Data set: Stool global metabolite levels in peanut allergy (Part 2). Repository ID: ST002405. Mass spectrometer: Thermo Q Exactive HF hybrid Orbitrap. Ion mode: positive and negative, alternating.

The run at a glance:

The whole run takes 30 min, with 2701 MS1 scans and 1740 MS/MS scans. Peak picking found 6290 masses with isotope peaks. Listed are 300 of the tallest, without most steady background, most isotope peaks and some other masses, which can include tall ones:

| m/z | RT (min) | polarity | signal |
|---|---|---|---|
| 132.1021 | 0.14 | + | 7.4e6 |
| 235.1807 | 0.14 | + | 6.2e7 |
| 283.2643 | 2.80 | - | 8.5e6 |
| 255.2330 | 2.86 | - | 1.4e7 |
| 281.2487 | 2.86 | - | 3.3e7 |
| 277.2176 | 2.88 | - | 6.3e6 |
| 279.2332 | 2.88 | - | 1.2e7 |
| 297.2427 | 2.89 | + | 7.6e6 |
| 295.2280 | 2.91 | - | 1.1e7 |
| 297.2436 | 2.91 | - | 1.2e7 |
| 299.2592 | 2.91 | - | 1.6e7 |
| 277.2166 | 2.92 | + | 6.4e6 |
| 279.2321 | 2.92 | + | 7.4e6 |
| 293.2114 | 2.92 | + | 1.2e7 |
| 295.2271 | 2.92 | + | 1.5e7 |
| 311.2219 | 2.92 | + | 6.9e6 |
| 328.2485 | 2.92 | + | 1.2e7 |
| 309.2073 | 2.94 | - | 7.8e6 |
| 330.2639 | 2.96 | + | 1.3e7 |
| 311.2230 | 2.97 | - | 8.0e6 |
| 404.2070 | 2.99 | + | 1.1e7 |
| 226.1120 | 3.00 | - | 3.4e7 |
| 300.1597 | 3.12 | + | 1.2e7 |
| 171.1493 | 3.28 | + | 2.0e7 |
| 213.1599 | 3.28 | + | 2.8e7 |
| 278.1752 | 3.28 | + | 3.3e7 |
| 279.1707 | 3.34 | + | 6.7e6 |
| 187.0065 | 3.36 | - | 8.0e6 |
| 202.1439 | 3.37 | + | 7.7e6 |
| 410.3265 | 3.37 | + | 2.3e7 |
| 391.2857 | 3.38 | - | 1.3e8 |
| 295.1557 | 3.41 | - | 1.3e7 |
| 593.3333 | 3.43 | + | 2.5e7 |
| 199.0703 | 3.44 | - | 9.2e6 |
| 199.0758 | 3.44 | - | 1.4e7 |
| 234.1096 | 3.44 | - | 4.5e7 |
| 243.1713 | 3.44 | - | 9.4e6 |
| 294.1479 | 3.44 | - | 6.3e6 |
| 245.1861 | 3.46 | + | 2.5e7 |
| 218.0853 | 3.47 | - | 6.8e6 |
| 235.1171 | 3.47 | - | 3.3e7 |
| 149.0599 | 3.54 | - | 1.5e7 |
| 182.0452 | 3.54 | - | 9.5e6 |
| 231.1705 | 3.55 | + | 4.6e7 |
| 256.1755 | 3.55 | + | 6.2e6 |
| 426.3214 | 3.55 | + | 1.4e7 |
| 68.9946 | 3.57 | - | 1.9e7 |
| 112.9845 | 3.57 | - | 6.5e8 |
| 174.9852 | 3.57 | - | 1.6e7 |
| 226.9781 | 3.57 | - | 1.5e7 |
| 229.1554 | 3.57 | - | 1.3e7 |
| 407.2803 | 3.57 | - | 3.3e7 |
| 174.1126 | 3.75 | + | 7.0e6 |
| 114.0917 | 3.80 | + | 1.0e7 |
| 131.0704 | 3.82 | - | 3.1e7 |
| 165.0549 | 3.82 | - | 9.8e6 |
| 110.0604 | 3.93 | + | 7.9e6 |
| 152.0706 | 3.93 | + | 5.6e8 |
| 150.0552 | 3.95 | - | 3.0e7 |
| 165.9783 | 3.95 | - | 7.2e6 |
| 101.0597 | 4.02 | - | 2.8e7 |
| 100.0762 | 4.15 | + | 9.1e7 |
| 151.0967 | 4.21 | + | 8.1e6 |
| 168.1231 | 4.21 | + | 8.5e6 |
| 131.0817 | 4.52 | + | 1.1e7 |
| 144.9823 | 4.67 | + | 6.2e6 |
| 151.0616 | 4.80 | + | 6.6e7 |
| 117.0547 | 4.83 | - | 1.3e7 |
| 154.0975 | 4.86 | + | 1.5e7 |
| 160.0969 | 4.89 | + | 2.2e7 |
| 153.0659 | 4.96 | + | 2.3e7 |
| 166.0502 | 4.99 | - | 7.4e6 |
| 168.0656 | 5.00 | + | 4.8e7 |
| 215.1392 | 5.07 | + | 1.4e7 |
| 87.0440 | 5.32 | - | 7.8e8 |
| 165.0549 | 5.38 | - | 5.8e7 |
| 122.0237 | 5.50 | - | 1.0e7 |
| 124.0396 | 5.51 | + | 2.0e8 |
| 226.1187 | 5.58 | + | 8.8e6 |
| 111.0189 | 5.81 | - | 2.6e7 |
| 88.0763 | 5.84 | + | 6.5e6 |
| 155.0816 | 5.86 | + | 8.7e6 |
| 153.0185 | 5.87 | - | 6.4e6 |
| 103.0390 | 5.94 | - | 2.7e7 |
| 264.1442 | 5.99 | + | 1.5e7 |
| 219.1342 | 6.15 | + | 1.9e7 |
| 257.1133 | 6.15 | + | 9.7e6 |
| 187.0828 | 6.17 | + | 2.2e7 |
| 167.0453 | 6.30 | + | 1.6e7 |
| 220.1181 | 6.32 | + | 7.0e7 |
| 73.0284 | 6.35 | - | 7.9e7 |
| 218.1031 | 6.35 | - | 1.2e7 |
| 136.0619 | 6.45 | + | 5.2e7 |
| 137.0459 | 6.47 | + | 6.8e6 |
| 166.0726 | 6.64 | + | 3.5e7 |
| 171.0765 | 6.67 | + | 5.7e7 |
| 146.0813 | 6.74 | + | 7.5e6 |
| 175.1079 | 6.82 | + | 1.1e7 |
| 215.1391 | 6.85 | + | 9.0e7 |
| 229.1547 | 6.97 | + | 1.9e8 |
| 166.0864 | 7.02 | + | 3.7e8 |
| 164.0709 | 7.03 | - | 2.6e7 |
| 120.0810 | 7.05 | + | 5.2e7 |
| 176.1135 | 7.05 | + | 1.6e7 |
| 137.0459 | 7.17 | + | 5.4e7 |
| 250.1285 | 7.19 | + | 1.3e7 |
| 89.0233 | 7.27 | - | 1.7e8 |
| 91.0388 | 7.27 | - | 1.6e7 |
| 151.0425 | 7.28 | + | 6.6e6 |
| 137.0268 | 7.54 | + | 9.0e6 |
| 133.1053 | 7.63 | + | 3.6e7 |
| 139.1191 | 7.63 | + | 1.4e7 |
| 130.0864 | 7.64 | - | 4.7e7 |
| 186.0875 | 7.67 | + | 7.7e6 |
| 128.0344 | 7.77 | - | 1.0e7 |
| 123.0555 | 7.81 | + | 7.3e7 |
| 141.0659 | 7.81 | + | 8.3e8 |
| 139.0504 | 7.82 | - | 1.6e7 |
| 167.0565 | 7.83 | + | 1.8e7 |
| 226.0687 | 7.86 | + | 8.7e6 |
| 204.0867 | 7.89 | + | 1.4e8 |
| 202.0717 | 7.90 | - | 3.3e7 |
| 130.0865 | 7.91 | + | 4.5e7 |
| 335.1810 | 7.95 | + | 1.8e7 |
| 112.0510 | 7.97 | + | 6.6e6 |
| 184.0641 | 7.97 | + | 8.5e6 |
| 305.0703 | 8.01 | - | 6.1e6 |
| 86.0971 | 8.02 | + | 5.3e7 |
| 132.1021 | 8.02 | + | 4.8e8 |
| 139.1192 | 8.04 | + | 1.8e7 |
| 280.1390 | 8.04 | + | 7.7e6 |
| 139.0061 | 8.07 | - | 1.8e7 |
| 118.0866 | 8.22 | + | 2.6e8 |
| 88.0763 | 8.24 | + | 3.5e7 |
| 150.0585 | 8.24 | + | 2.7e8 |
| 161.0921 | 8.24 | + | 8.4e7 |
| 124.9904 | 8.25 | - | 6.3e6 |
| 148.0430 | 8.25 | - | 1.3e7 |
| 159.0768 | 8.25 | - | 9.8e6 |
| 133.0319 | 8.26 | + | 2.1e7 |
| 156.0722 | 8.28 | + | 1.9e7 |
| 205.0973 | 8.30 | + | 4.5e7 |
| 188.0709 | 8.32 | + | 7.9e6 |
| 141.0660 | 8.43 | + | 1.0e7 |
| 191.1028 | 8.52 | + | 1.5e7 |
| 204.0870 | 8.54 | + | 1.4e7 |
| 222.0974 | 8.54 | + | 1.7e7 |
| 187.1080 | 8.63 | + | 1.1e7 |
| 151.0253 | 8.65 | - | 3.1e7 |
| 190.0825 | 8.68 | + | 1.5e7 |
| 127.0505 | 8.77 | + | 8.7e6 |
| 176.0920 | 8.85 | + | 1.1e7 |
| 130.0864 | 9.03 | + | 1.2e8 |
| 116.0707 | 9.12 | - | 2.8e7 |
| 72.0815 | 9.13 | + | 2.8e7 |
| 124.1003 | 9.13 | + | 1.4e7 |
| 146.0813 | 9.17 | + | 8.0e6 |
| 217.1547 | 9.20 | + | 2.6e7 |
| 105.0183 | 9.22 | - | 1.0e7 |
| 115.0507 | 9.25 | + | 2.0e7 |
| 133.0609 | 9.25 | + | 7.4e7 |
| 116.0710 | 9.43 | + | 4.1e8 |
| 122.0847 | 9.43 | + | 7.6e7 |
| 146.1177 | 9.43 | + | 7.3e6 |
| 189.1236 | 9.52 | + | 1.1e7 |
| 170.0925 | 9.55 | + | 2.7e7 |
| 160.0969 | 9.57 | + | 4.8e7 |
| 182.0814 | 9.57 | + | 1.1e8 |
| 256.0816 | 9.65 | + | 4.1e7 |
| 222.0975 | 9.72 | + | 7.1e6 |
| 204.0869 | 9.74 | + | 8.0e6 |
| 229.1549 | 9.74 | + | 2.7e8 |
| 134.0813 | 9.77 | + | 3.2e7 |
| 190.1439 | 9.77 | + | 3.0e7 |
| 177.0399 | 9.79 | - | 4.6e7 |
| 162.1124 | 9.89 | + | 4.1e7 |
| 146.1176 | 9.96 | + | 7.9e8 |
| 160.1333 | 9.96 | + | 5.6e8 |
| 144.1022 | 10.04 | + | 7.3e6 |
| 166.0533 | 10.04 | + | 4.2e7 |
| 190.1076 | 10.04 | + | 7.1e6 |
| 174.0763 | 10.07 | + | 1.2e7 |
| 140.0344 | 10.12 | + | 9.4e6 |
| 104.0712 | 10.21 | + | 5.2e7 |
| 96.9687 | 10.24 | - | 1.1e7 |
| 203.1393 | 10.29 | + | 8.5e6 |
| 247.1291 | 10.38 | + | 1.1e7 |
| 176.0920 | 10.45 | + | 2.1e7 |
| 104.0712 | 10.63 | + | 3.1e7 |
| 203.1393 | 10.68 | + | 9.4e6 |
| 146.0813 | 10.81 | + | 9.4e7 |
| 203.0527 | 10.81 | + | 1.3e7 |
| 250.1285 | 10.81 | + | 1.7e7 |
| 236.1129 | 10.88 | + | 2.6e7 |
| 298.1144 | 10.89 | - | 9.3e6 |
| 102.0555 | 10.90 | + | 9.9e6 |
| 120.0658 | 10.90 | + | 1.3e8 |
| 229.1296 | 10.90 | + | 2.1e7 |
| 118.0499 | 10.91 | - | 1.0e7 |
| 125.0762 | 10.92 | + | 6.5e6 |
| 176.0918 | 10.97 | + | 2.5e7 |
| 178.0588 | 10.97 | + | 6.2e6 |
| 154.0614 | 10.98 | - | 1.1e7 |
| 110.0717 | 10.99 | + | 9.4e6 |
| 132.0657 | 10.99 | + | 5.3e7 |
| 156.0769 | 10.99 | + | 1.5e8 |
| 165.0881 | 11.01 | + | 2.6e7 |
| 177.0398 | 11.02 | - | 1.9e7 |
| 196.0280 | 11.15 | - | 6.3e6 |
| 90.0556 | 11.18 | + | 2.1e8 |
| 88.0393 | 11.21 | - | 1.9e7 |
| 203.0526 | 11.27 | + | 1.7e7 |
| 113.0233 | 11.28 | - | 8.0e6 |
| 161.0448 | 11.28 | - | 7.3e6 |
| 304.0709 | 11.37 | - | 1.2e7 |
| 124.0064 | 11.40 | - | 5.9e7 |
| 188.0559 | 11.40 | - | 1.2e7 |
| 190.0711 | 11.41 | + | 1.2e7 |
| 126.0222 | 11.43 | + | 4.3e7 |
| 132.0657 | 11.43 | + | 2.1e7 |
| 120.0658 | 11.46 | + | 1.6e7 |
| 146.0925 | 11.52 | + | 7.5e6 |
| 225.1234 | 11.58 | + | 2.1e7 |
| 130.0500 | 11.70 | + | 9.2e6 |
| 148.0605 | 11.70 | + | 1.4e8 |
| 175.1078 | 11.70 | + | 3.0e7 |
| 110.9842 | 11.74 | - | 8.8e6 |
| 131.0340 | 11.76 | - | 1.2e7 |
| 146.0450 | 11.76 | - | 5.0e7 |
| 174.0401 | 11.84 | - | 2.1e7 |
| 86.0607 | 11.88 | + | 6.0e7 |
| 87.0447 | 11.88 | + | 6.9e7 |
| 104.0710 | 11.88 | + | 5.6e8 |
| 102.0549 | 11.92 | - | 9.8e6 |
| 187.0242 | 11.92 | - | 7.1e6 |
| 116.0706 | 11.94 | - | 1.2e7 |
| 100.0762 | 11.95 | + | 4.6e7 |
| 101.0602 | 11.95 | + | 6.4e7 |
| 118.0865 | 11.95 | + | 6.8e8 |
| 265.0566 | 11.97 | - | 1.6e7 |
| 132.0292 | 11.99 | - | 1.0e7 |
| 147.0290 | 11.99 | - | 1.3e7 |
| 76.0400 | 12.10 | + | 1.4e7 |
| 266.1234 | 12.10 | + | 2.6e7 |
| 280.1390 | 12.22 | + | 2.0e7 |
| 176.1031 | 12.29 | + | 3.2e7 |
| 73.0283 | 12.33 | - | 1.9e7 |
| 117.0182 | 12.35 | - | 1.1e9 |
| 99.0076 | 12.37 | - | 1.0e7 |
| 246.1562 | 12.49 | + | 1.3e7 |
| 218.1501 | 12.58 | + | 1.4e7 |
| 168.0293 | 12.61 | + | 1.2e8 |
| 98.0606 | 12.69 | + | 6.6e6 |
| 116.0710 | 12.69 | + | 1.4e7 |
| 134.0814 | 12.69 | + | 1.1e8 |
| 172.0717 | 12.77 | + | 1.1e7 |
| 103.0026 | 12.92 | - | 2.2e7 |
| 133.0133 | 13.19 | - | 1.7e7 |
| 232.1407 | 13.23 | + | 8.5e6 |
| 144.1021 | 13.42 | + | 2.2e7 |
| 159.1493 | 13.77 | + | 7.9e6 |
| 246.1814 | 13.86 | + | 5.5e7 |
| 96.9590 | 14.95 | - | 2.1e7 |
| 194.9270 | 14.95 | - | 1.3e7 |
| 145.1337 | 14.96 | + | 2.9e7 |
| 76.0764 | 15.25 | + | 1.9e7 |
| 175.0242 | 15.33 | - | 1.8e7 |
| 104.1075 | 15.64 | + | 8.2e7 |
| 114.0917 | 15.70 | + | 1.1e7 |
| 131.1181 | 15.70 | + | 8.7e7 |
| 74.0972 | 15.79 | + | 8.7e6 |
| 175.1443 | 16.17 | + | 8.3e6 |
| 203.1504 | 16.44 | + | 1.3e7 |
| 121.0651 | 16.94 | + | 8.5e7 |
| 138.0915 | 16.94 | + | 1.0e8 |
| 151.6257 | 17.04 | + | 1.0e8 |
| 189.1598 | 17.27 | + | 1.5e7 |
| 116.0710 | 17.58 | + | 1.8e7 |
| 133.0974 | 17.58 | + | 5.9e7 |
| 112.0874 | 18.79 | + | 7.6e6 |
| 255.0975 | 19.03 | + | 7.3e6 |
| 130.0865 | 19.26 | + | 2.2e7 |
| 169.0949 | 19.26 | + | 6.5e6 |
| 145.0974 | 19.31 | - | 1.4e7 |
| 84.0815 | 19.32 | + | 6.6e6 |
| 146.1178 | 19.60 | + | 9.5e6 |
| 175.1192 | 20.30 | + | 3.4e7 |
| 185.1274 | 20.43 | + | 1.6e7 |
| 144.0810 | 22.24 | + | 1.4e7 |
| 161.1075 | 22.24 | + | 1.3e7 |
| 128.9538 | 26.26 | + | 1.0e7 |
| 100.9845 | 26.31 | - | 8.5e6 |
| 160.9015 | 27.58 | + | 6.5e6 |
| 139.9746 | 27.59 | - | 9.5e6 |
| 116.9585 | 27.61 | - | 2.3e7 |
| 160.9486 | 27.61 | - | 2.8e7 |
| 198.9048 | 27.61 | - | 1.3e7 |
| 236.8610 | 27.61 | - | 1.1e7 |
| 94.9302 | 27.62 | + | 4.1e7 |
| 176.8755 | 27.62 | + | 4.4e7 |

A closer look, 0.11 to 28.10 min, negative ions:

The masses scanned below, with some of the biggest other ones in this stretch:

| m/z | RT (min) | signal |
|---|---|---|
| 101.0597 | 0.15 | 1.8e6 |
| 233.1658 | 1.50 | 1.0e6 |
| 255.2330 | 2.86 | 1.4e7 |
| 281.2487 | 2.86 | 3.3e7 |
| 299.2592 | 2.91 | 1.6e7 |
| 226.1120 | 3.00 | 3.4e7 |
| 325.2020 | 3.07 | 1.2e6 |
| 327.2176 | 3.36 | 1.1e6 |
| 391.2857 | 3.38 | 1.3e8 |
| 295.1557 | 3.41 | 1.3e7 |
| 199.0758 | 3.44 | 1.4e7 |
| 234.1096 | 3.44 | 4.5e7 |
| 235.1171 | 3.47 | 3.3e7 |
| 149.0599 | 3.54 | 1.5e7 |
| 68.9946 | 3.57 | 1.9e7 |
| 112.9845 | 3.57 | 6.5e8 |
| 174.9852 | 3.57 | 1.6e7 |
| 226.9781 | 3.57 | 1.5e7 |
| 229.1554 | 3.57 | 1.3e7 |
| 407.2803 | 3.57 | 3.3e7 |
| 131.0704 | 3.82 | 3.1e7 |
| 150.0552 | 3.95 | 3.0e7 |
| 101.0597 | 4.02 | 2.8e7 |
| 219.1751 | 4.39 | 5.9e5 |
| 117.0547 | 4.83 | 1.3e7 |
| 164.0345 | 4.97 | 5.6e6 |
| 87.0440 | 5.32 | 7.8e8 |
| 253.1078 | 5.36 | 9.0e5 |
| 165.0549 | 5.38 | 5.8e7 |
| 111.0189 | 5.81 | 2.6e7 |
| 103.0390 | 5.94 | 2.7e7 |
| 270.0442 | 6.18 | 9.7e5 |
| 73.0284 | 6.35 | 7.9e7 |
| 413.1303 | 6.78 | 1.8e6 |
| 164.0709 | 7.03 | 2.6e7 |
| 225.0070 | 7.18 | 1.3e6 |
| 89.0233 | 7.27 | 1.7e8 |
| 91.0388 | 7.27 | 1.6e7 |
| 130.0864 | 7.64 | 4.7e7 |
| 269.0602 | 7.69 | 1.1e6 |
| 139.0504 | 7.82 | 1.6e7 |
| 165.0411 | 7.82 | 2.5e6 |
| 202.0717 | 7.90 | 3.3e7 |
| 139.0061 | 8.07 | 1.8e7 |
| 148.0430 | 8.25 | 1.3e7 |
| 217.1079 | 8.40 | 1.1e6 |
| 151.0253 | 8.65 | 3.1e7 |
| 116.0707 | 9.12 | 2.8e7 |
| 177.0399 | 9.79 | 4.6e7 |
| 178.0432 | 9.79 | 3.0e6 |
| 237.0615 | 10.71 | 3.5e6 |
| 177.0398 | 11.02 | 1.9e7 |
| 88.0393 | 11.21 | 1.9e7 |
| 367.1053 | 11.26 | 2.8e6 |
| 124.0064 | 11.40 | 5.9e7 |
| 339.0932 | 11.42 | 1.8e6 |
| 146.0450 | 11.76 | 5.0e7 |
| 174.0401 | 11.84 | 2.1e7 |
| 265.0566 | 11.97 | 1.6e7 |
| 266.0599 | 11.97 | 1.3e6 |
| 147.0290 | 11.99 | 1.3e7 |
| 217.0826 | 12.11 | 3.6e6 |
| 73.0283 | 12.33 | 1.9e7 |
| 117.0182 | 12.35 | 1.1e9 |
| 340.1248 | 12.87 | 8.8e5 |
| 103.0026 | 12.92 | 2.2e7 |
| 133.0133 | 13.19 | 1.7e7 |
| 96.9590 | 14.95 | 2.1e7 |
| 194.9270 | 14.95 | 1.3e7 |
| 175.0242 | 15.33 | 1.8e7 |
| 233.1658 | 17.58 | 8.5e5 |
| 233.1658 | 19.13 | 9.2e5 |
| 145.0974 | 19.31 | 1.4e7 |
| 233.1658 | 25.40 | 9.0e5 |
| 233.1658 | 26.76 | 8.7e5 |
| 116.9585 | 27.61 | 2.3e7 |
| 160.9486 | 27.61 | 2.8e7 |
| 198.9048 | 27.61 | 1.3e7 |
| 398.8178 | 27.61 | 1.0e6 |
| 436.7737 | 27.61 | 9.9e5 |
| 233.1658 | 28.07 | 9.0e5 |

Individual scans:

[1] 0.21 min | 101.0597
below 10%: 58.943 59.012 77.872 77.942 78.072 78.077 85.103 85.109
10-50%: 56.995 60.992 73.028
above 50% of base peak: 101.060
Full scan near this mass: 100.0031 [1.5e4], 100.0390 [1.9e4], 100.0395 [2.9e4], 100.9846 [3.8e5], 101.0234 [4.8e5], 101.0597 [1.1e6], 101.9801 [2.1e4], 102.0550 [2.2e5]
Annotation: Neutral losses: C2H4 to 73.028, C3H6 to 59.012.

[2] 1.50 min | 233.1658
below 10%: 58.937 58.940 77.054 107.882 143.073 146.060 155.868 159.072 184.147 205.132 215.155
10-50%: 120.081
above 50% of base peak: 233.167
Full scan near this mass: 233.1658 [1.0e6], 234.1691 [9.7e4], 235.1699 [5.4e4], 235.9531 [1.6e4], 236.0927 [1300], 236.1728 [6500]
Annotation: Ion C14H21N2O-, likely [M-H]- of C14H22N2O; structure open.

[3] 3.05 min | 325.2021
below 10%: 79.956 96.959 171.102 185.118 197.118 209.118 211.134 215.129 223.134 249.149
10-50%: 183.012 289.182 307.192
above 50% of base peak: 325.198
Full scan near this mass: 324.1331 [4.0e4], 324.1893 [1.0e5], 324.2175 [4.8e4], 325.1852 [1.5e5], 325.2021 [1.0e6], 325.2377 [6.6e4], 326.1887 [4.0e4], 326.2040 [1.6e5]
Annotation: Neutral losses: H2O to 307.192, 2 H2O to 289.182.

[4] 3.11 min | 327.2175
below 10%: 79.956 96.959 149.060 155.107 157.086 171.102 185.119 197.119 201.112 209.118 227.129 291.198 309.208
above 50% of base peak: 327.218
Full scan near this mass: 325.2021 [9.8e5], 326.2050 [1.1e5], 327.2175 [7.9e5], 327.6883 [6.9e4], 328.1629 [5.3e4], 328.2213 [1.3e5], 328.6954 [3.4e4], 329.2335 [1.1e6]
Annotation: Tentative composition C18H31O5-. This spectrum alone may not be enough to confirm it. Estimated probability 0.79.
Annotated peaks: m/z 185.119 C10H17O3- (loss of C8H14O2); m/z 197.119 C11H17O3- (loss of C7H14O2); m/z 209.118 C12H17O3- (loss of C6H14O2); m/z 227.129 C12H19O4- (loss of C6H12O); m/z 291.198 C18H27O3- (loss of 2 H2O); m/z 309.208 C18H29O4- (loss of H2O); m/z 327.218 C18H31O5- precursor

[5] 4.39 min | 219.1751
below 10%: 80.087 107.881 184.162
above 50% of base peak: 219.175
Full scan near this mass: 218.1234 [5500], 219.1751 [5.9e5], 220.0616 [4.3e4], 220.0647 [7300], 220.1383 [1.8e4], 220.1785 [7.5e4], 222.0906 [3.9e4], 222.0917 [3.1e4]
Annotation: Tentative composition C15H23O-.

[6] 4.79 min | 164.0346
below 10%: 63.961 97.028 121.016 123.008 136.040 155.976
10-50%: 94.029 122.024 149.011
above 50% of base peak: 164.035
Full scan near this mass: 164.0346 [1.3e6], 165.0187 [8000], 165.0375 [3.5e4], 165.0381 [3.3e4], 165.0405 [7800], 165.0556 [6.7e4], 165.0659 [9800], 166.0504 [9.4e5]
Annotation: Neutral losses: CO to 136.040, C2H2O to 122.024.

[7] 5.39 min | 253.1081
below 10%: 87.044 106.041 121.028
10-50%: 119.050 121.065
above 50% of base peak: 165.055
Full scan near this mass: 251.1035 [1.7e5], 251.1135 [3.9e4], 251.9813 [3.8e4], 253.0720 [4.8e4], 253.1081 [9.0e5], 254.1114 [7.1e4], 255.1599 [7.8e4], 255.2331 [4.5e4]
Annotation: Tentative composition C13H17O5-. Estimated probability 0.84.
Ranked candidates for C13H18O5 [M-H]-: 22% Hostmaniane, COC(=O)c1ccc(O)c(CC(O)C(C)(C)O)c1; 78% other
Annotated peaks: m/z 165.055 C9H9O3- (loss of C4H8O2)

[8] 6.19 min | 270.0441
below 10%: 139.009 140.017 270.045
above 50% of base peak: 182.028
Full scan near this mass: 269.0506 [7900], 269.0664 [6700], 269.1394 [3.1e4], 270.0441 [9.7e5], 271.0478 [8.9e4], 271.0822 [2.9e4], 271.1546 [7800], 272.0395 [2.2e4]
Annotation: Probably not a sample metabolite as such: iron adduct ion, FeC10H16NO4-. Estimated probability 0.51.

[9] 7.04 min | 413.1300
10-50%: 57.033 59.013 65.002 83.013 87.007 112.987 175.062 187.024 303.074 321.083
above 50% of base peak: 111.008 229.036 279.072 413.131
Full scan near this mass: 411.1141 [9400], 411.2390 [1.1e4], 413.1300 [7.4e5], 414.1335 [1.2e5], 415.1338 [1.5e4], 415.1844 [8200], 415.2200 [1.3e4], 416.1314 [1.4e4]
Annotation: The ion is C15H25O13-.

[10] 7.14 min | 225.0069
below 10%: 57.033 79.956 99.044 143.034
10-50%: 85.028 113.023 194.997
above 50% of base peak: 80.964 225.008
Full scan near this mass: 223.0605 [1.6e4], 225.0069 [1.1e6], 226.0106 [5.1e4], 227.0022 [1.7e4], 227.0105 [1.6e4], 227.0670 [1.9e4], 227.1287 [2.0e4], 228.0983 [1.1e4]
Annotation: Tentative composition C6H9O7S-. This spectrum alone may not be enough to confirm it.

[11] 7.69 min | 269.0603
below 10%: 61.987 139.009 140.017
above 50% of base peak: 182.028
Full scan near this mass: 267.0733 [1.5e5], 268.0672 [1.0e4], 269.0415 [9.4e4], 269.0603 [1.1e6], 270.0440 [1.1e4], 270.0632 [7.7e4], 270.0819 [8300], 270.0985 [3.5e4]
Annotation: [M-H]- of C11H14N2O4S, probably 3-(Cystein-S-yl)paracetamol, CC(=O)Nc1ccc(O)c(SCC(N)C(=O)O)c1. Estimated probability 0.72.
Ranked candidates for C11H14N2O4S [M-H]-: 72% 3-(Cystein-S-yl)paracetamol, CC(=O)Nc1ccc(O)c(SCC(N)C(=O)O)c1; 6% CC(=O)Nc1ccc(O)cc1SCC(N)C(=O)O; 22% other
Annotated peaks: m/z 182.028 C8H8NO2S- from *Sc1cc(NC(C)=O)ccc1O

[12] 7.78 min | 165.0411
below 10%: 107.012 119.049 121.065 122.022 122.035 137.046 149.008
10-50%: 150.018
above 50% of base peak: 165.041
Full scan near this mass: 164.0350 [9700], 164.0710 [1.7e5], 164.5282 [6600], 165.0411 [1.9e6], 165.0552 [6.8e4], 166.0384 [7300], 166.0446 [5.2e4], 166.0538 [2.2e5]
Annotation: Neutral losses: CO to 137.046, HNCO to 122.035.

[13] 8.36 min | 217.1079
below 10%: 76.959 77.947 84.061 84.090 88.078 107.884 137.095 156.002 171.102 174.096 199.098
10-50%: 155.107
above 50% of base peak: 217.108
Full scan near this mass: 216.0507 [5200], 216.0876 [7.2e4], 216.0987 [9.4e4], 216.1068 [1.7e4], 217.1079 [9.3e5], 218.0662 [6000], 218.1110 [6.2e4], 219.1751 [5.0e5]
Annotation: Neutral losses: H2O to 199.098, CH2O2 to 171.102.

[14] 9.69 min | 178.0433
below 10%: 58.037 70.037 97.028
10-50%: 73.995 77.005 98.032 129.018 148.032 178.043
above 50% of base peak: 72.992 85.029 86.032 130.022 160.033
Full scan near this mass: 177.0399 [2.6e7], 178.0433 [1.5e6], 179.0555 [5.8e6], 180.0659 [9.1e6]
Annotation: Neutral losses: H2O to 160.033, CH2O to 148.032.

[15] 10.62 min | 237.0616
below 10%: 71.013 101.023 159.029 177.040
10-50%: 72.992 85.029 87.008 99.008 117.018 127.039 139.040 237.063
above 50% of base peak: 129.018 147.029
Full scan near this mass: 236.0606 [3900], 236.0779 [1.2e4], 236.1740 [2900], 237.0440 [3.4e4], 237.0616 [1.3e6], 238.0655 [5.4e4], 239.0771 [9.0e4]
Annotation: Tentative composition C8H13O8-. Another ion of the same compound would help confirm this.

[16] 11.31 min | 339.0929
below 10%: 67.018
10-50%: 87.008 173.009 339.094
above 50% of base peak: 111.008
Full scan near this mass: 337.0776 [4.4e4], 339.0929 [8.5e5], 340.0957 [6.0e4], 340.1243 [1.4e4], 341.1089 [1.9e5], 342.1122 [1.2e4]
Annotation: Ion C12H19O11-, likely [M-H]- of C12H20O11; structure open.

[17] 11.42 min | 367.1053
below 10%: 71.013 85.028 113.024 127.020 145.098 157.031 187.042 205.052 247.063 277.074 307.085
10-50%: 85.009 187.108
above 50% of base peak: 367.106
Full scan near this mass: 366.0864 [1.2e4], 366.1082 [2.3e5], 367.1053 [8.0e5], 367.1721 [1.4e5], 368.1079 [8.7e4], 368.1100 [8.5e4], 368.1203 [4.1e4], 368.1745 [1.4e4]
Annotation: Neutral losses: C2H4O2 to 307.085, C6H10O5 to 205.052, C6H12O6 to 187.042.

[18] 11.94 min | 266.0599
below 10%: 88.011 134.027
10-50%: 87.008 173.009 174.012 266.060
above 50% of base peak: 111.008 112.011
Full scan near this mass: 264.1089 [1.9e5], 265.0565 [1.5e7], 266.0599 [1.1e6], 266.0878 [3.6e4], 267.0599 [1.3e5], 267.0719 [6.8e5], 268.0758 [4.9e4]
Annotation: Tentative composition C9H13O9-. What was isolated is the M+1 isotope of that ion.

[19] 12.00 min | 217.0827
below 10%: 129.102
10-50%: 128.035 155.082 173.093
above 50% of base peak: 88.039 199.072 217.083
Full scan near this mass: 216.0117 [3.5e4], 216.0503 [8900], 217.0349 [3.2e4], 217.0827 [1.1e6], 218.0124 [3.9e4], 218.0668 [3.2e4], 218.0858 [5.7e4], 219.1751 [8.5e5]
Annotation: Neutral losses: H2O to 199.072, CO2 to 173.093, C5H7NO3 to 88.039. By mass alone: 173.093 C7H13N2O3-.

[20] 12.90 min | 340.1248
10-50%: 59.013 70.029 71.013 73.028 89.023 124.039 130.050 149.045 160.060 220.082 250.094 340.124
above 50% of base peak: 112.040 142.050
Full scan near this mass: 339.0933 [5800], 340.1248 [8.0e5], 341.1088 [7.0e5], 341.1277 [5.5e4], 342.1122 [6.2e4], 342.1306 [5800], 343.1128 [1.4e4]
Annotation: Ion C12H22NO10-, likely [M-H]- of C12H23NO10; structure open.

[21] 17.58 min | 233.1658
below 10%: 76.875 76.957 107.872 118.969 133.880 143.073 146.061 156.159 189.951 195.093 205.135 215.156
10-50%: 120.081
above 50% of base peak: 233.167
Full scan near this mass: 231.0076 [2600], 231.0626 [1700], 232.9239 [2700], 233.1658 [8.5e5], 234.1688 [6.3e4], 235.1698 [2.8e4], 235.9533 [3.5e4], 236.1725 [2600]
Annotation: Ion C14H21N2O-, likely [M-H]- of C14H22N2O; structure open.

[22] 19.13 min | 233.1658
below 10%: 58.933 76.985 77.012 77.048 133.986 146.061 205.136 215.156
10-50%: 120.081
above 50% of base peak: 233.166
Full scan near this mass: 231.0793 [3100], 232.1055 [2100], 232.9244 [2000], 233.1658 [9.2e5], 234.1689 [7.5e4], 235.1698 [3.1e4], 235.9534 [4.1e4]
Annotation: Ion C14H21N2O-, likely [M-H]- of C14H22N2O; structure open.

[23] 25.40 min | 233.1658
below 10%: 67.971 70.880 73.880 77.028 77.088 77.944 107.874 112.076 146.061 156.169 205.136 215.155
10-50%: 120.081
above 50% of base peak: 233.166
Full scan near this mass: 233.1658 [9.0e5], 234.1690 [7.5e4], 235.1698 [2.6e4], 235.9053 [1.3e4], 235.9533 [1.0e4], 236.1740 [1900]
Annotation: Ion C14H21N2O-, likely [M-H]- of C14H22N2O; structure open.

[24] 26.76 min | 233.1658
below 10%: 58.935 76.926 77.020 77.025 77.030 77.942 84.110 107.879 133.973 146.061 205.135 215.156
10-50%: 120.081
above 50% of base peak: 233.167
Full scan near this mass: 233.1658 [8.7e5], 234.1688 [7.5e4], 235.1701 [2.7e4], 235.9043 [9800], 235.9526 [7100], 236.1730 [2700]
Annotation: Ion C14H21N2O-, likely [M-H]- of C14H22N2O; structure open.

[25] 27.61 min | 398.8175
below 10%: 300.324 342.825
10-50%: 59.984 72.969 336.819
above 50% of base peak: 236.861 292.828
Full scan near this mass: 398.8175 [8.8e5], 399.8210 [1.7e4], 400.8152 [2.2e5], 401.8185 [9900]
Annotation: Reads as inorganic or metal-containing ion. Estimated probability 0.80.

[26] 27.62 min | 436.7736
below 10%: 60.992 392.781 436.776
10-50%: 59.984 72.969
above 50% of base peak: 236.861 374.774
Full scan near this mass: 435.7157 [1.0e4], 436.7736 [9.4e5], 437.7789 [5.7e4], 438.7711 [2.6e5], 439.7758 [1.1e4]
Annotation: Reads as inorganic or metal-containing ion. Estimated probability 0.80.

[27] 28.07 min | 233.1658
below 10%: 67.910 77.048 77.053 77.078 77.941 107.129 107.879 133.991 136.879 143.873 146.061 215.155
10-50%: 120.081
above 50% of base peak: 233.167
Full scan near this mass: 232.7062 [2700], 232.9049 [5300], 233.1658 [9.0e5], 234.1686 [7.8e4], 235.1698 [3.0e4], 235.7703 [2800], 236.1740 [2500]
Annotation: Ion C14H21N2O-, likely [M-H]- of C14H22N2O; structure open.

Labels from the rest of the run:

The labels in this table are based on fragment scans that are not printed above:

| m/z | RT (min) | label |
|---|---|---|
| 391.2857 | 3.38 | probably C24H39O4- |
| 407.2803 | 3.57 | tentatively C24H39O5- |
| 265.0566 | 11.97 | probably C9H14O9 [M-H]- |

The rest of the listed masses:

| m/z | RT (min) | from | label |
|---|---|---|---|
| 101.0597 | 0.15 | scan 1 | no label |
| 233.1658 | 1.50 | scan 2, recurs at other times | probably C14H22N2O [M-H]- (perhaps background, or a peak's tail) |
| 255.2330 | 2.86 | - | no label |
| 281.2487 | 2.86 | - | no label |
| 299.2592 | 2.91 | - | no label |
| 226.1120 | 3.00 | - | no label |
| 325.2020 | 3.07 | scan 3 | no label |
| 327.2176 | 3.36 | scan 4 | tentatively C18H31O5- |
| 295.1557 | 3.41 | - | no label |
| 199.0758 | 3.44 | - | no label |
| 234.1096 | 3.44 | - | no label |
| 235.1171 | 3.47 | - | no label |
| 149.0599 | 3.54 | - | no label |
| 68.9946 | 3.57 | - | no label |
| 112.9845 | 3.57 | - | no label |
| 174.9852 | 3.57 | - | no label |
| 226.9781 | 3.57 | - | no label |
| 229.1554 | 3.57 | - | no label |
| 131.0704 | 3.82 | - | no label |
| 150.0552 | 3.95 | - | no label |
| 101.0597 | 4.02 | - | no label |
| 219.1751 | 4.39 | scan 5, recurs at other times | tentatively C15H23O- (perhaps background, or a peak's tail) |
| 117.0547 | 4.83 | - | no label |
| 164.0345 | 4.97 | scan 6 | no label |
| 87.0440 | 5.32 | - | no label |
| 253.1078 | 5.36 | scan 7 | tentatively C13H17O5- |
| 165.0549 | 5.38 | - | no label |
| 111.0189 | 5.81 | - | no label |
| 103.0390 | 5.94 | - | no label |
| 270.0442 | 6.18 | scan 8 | probably an iron adduct ion |
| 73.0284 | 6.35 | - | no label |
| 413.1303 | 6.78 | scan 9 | probably C15H25O13- |
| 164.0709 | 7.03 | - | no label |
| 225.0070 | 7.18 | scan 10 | tentatively C6H9O7S- |
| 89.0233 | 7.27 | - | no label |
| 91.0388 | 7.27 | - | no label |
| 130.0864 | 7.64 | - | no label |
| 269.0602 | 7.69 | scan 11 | likely 3-(Cystein-S-yl)paracetamol, C11H14N2O4S [M-H]- |
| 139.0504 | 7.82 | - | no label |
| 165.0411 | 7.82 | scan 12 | no label |
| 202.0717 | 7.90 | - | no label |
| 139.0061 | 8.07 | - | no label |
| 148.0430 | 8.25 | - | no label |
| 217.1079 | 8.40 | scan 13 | no label |
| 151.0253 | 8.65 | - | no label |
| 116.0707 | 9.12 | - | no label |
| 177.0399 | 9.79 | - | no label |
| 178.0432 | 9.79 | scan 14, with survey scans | probably an isotope peak of 177.0399 |
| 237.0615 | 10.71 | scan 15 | tentatively C8H13O8- |
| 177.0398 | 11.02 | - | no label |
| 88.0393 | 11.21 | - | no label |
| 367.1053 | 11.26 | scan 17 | no label |
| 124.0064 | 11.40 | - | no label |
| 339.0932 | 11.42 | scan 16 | probably C12H20O11 [M-H]- |
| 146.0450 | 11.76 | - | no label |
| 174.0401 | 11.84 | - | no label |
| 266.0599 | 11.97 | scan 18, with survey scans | probably an isotope peak of 265.0566 |
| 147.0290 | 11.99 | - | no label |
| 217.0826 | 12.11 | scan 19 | no label |
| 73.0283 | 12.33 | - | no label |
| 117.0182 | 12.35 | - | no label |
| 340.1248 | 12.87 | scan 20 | probably C12H23NO10 [M-H]- |
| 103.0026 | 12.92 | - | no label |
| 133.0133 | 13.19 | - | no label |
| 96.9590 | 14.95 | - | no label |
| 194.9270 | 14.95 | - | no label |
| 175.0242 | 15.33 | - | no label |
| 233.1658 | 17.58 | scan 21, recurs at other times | probably C14H22N2O [M-H]- (perhaps background, or a peak's tail) |
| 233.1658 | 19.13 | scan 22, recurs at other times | probably C14H22N2O [M-H]- (perhaps background, or a peak's tail) |
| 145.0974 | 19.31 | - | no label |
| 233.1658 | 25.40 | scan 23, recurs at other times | probably C14H22N2O [M-H]- (perhaps background, or a peak's tail) |
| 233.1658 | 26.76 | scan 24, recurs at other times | probably C14H22N2O [M-H]- (perhaps background, or a peak's tail) |
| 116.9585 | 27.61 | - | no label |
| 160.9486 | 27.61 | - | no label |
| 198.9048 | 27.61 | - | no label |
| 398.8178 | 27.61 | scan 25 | probably an inorganic or metal-containing ion |
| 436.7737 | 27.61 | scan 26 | probably an inorganic or metal-containing ion |
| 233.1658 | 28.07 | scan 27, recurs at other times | probably C14H22N2O [M-H]- (perhaps background, or a peak's tail) |